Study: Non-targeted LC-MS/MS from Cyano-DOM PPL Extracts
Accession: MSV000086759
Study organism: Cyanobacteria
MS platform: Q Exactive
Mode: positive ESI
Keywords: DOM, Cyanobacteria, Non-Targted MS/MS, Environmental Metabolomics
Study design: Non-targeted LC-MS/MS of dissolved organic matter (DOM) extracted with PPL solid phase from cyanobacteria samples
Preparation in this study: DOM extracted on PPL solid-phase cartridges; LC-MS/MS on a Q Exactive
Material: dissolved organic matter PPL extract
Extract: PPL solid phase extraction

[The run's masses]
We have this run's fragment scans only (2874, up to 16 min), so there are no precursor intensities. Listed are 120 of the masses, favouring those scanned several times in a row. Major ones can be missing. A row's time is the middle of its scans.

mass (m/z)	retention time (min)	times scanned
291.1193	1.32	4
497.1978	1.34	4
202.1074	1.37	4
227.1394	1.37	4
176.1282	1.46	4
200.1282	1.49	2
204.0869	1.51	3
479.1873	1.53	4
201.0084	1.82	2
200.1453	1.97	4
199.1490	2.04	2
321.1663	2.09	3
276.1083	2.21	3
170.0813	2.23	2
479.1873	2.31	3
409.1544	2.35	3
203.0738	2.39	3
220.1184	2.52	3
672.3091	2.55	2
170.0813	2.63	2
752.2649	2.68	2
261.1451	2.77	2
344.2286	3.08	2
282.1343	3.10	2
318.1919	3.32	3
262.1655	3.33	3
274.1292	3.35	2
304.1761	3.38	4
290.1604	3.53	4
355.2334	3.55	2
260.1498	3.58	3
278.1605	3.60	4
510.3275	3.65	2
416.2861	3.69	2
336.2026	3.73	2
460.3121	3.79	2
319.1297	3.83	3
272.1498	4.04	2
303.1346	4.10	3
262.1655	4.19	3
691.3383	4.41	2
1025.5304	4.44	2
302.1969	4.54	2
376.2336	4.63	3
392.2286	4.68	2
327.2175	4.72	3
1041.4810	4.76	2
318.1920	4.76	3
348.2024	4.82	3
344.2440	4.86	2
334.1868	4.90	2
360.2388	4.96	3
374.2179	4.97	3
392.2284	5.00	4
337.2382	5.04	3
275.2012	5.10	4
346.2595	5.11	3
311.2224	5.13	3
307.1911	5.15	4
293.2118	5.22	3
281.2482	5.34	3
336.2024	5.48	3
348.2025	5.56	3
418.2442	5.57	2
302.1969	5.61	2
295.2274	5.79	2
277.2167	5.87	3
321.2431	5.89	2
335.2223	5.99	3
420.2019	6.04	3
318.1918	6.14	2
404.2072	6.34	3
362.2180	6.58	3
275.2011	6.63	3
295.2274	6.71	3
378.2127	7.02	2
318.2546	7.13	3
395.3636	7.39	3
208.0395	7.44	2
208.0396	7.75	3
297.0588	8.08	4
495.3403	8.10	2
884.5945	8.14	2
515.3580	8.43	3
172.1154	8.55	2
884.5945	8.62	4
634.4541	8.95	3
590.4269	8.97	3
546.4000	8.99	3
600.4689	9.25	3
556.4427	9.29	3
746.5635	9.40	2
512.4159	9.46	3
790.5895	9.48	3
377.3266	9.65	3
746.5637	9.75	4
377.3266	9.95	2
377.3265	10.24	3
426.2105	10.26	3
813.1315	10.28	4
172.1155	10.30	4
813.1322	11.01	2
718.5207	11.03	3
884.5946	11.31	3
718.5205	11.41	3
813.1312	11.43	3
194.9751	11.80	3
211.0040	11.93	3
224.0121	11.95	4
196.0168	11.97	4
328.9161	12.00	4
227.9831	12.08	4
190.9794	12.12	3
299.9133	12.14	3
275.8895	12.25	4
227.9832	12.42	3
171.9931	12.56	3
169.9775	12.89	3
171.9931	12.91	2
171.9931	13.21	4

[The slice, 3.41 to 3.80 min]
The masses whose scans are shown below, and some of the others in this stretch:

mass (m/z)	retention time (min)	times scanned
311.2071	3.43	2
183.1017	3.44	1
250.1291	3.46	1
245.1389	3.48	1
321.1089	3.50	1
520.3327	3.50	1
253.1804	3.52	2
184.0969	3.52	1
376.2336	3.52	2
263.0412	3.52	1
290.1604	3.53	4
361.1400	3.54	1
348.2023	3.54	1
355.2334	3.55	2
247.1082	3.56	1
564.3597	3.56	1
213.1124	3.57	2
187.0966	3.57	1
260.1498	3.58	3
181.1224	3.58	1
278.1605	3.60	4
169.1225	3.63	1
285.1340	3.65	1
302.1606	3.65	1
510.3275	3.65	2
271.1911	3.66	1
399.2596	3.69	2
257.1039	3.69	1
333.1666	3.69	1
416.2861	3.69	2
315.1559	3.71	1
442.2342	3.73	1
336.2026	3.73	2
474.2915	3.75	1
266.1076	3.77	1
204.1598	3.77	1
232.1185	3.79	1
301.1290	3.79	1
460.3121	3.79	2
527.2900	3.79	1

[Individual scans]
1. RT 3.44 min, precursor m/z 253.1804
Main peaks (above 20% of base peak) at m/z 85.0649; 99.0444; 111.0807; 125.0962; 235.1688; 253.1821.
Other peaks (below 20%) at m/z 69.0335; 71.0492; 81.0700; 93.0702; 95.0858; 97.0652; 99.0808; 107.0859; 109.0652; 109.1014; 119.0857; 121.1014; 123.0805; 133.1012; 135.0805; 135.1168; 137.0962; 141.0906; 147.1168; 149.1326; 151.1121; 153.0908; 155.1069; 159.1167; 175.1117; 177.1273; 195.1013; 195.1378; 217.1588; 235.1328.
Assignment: Ion formula C15H25O3+; adduct and structure open. Confidence 1.00.

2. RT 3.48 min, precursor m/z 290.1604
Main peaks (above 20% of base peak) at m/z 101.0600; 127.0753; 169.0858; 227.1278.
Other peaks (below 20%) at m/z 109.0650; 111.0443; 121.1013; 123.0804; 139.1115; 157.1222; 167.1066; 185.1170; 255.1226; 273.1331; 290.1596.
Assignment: Peaks explained: 227.1278 C12H19O4+, 169.0858 C9H13O3+, 127.0753 C7H11O2+. Ion formula C13H24NO6+; adduct and structure open. Confidence 0.99.

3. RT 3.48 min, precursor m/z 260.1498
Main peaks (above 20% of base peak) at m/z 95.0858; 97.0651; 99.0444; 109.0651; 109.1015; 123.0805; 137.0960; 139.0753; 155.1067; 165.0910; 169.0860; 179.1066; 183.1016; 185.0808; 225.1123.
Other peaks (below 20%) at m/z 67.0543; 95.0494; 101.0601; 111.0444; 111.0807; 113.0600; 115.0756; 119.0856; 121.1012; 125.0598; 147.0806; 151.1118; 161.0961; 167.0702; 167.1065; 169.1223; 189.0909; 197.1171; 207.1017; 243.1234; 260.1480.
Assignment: Assigned ions: 137.0960 C9H13O+, 109.1015 C8H13+, 97.0651 C6H9O+. Ion formula C12H22NO5+; adduct and structure open. Confidence 1.00.

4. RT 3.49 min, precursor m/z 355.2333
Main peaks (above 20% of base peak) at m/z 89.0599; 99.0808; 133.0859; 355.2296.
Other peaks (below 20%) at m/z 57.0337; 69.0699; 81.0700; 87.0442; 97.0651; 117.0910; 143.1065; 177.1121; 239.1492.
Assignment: Peaks explained: 133.0859 C6H13O3+, 99.0808 C6H11O+, 89.0599 C4H9O2+. C16H35O8+; most likely C16H34O8 as [M+H]+. No structure assigned. Confidence 0.94. Likely class: Organooxygen compounds.
Chance of each structure for C16H34O8 [M+H]+:
- CCC(CO)(COCCOCCO)COCCOCCOCCO (in silico) 0.15
- not listed 0.85

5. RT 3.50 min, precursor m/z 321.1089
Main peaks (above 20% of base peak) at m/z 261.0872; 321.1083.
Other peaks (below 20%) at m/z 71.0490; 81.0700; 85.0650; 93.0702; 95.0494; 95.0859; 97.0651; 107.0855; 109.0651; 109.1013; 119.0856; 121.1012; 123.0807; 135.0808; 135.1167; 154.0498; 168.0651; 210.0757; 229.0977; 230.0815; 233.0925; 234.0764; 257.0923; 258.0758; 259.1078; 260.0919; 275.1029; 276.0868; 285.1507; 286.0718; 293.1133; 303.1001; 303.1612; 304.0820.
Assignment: Assigned ions: 275.1029 C14H15N2O4+, 261.0872 C13H13N2O4+, 260.0919 C14H14NO4+, 257.0923 C14H13N2O3+. Ion formula C15H17N2O6+; adduct and structure open. Confidence 1.00.

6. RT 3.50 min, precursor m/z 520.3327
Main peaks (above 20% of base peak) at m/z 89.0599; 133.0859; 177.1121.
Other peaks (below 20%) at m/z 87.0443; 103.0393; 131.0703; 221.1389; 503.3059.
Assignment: Assigned product ions: 503.3059 C22H47O12+, 177.1121 C8H17O4+, 133.0859 C6H13O3+, 131.0703 C6H11O3+, 89.0599 C4H9O2+, 87.0443 C4H7O2+. undecaethylene glycol, C22H46O12, [M+NH4]+, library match (level 2). SMILES OCCOCCOCCOCCOCCOCCOCCOCCOCCOCCOCCO No standard was run, so an isomer is possible. (Organic oxygen compounds > Organooxygen compounds)

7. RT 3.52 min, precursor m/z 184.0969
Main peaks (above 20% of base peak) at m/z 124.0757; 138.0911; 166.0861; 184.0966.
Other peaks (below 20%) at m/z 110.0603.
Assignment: Peaks explained: 166.0861 C9H12NO2+, 138.0911 C8H12NO+, 124.0757 C7H10NO+. C9H14NO3+; most likely C9H13NO3 as [M+H]+. No structure assigned. Confidence 0.92.
Chance of each structure for C9H13NO3 [M+H]+:
- CC1(C)OC(=O)C2C(=O)NCCC21 0.07
- O=C(O)CC12CCCN1C(=O)CC2 (in silico) 0.04
- not listed 0.89

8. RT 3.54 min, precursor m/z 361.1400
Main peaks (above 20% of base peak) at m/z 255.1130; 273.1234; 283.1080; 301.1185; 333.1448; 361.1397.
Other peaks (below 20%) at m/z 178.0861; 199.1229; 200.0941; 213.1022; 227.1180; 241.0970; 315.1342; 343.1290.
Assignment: Peaks explained: 301.1185 C16H17N2O4+, 273.1234 C15H17N2O3+, 255.1130 C15H15N2O2+. C18H21N2O6+; most likely C18H20N2O6 as [M+H]+. No structure assigned. Confidence 0.97.
Chance of each structure for C18H20N2O6 [M+H]+:
- CC1=C(CCC(=O)O)C(=Cc2[nH]c(C=O)c(C)c2CCC(=O)O)NC1=O (in silico) 0.09
- Cc1c(-c2[nH]c(C=O)c(CCC(=O)O)c2C)[nH]c(C=O)c1CCC(=O)O (in silico) 0.03
- Cc1c(C=O)[nH]c(-c2[nH]c(C=O)c(C)c2CCC(=O)O)c1CCC(=O)O (in silico) 0.03
- not listed 0.85

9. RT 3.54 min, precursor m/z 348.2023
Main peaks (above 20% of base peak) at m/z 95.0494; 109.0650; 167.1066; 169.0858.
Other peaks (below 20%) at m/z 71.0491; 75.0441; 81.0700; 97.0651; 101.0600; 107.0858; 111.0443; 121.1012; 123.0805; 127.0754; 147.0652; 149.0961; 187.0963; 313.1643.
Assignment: Fragments: 169.0858 C9H13O3+, 167.1066 C10H15O2+, 149.0961 C10H13O+, 109.0650 C7H9O+, 101.0600 C5H9O2+, 95.0494 C6H7O+. C16H30NO7+; most likely C16H26O7 as [M+NH4]+. No structure assigned. Confidence 0.95.

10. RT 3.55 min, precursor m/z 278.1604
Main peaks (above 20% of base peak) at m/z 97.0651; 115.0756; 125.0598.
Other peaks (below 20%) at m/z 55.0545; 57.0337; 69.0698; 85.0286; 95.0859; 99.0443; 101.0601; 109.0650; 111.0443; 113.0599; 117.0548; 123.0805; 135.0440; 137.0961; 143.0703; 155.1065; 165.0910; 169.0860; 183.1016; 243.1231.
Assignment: Assigned product ions: 115.0756 C6H11O2+, 97.0651 C6H9O+. C12H24NO6+; most likely C12H20O6 as [M+NH4]+. No structure assigned. Confidence 0.91.

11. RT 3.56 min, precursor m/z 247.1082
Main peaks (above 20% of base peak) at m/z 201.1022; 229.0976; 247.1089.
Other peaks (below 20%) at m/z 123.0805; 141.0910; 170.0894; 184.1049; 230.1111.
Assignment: Assigned ions: 229.0976 C13H13N2O2+, 201.1022 C12H13N2O+, 123.0805 C8H11O+. C13H15N2O3+; most likely C13H14N2O3 as [M+H]+. No structure assigned. Confidence 1.00.
Chance of each structure for C13H14N2O3 [M+H]+:
- N-Acetyltryptophan, CC(=O)NC(Cc1c[nH]c2ccccc12)C(=O)O 0.16
- 4-(3-methyl-4-oxoquinazolin-2-yl)butanoic acid, Cn1c(CCCC(=O)O)nc2ccccc2c1=O 0.05
- 3-(6,7-dimethyl-3-oxo-4H-quinoxalin-2-yl)propanoic acid, Cc1cc2nc(CCC(=O)O)c(=O)[nH]c2cc1C 0.03
- 4-(4-methyl-3-oxoquinoxalin-2-yl)butanoic acid, Cn1c(=O)c(CCCC(=O)O)nc2ccccc21 0.03
- not listed 0.73

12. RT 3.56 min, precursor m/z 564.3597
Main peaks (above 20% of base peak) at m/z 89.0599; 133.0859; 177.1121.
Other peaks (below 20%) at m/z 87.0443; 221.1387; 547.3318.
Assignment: Peaks explained: 177.1121 C8H17O4+, 133.0859 C6H13O3+, 89.0599 C4H9O2+. [M+NH4]+ of dodecaethylene glycol (C24H50O13); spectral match. OCCOCCOCCOCCOCCOCCOCCOCCOCCOCCOCCOCCO Regioisomers cannot be ruled out by MS2.

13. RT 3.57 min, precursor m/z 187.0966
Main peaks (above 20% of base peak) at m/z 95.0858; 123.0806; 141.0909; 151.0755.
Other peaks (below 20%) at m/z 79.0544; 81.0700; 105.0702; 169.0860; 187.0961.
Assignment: Assigned ions: 123.0806 C8H11O+, 95.0858 C7H11+. Ion formula C9H15O4+; adduct and structure open. Confidence 1.00.

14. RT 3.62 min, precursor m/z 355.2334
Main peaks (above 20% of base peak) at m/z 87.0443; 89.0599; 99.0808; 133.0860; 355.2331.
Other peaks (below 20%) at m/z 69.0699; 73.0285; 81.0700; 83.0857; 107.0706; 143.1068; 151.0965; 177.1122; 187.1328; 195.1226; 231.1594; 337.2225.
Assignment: Fragment formulas: 133.0860 C6H13O3+, 89.0599 C4H9O2+. C16H35O8+; most likely C16H34O8 as [M+H]+. No structure assigned. Confidence 0.99.
Chance of each structure for C16H34O8 [M+H]+:
- CCC(CO)(COCCOCCO)COCCOCCOCCO (in silico) 0.15
- not listed 0.85

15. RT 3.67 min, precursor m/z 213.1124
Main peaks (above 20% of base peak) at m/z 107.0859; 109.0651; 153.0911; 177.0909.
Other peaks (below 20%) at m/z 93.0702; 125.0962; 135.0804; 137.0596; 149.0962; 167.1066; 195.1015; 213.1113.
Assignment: Peaks explained: 177.0909 C11H13O2+, 153.0911 C9H13O2+, 149.0962 C10H13O+, 109.0651 C7H9O+, 107.0859 C8H11+, 93.0702 C7H9+. Ion formula C11H17O4+; adduct and structure open. Confidence 1.00.

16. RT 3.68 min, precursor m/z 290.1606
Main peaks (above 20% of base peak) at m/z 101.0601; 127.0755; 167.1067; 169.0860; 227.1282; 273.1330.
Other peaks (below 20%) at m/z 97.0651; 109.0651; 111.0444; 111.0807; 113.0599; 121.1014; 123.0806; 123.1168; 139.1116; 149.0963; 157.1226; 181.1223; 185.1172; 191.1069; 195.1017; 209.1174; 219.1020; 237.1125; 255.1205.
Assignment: Fragment formulas: 227.1282 C12H19O4+, 169.0860 C9H13O3+. C13H24NO6+; most likely C13H20O6 as [M+NH4]+. No structure assigned. Confidence 0.90.
Chance of each structure for C13H20O6 [M+NH4]+:
- 6,8-dioxotridecanedioic acid, O=C(O)CCCCC(=O)CC(=O)CCCCC(=O)O 0.05
- CCC1CC(=O)OC(C)CC(=O)OC(C)CC(=O)O1 0.03
- CC(C)(CC(=O)CC(=O)CC(C)(C)C(=O)O)C(=O)O (in silico) 0.03
- not listed 0.89

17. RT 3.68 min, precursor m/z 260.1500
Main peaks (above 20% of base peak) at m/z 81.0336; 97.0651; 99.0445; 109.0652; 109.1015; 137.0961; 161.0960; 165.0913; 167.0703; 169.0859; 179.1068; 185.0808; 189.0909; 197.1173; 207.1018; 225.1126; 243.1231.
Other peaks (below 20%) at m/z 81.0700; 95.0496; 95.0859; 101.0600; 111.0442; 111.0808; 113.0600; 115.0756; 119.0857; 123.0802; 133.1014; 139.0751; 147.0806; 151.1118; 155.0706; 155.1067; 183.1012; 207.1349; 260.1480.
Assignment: Fragments: 243.1231 C12H19O5+, 225.1126 C12H17O4+, 207.1018 C12H15O3+, 185.0808 C9H13O4+, 179.1068 C11H15O2+, 167.0703 C9H11O3+. C12H22NO5+; most likely C12H18O5 as [M+NH4]+. No structure assigned. Confidence 0.95.

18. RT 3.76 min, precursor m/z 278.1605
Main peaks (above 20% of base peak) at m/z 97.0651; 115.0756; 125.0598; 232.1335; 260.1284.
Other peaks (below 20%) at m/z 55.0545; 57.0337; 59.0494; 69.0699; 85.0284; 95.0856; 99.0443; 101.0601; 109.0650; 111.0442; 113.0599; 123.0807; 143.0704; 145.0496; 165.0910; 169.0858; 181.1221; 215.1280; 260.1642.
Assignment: Assigned ions: 125.0598 C7H9O2+, 115.0756 C6H11O2+, 97.0651 C6H9O+. C12H24NO6+; most likely C12H20O6 as [M+NH4]+. No structure assigned. Confidence 0.87.

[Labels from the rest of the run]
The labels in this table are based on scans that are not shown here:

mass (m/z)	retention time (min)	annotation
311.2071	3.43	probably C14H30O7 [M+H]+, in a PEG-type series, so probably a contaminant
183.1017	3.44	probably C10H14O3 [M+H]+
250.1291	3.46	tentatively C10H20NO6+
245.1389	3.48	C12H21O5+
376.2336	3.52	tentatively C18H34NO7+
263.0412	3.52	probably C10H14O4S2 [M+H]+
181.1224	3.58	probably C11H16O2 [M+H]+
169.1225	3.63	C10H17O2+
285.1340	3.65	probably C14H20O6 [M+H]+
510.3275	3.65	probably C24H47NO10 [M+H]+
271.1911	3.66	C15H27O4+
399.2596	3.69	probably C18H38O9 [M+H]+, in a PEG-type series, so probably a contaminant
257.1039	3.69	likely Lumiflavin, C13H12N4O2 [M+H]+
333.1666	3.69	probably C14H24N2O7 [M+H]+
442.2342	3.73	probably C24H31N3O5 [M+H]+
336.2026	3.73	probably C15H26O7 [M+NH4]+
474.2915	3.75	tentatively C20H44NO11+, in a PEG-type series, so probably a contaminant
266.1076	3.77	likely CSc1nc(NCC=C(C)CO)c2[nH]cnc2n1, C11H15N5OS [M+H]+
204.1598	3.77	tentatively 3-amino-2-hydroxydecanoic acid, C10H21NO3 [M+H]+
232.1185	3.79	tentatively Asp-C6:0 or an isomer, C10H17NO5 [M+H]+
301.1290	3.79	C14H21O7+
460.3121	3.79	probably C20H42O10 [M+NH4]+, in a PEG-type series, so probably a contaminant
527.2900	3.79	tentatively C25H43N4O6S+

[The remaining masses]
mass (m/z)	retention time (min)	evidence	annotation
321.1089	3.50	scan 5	C15H17N2O6+
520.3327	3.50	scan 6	putatively undecaethylene glycol, C22H46O12 [M+NH4]+, usually a lab contaminant
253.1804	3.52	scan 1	C15H25O3+
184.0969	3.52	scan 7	probably C9H13NO3 [M+H]+
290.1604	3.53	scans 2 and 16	probably C13H20O6 [M+NH4]+
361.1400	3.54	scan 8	probably C18H20N2O6 [M+H]+
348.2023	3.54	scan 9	probably C16H26O7 [M+NH4]+
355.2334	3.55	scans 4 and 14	probably C16H34O8 [M+H]+, in a PEG-type series, so probably a contaminant
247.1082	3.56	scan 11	probably C13H14N2O3 [M+H]+
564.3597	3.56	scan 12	putatively dodecaethylene glycol, C24H50O13 [M+NH4]+, usually a lab contaminant
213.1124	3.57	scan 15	C11H17O4+
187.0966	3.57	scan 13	C9H15O4+
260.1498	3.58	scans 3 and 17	probably C12H18O5 [M+NH4]+
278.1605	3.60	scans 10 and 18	probably C12H20O6 [M+NH4]+
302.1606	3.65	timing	probably [M+NH4]+ of the molecule that gives 285.1340 (C14H20O6)
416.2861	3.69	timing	probably [M+NH4]+ of the molecule that gives 399.2596 (C18H38O9), in a PEG-type series, so probably a contaminant
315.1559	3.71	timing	probably [M+H-H2O]+ of the molecule that gives 333.1666 (C14H24N2O7)

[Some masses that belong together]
- At 3.65 min, 2 masses probably come from one molecule, C14H20O6: 285.1340 [M+H]+ and 302.1606 [M+NH4]+.
- At 3.69 min, 2 masses probably come from one molecule, C18H38O9, in a PEG-type series, so probably a contaminant: 399.2596 [M+H]+ and 416.2861 [M+NH4]+.
- At 3.69 min, 2 masses probably come from one molecule, C14H24N2O7: 333.1666 [M+H]+ and 315.1559 [M+H-H2O]+.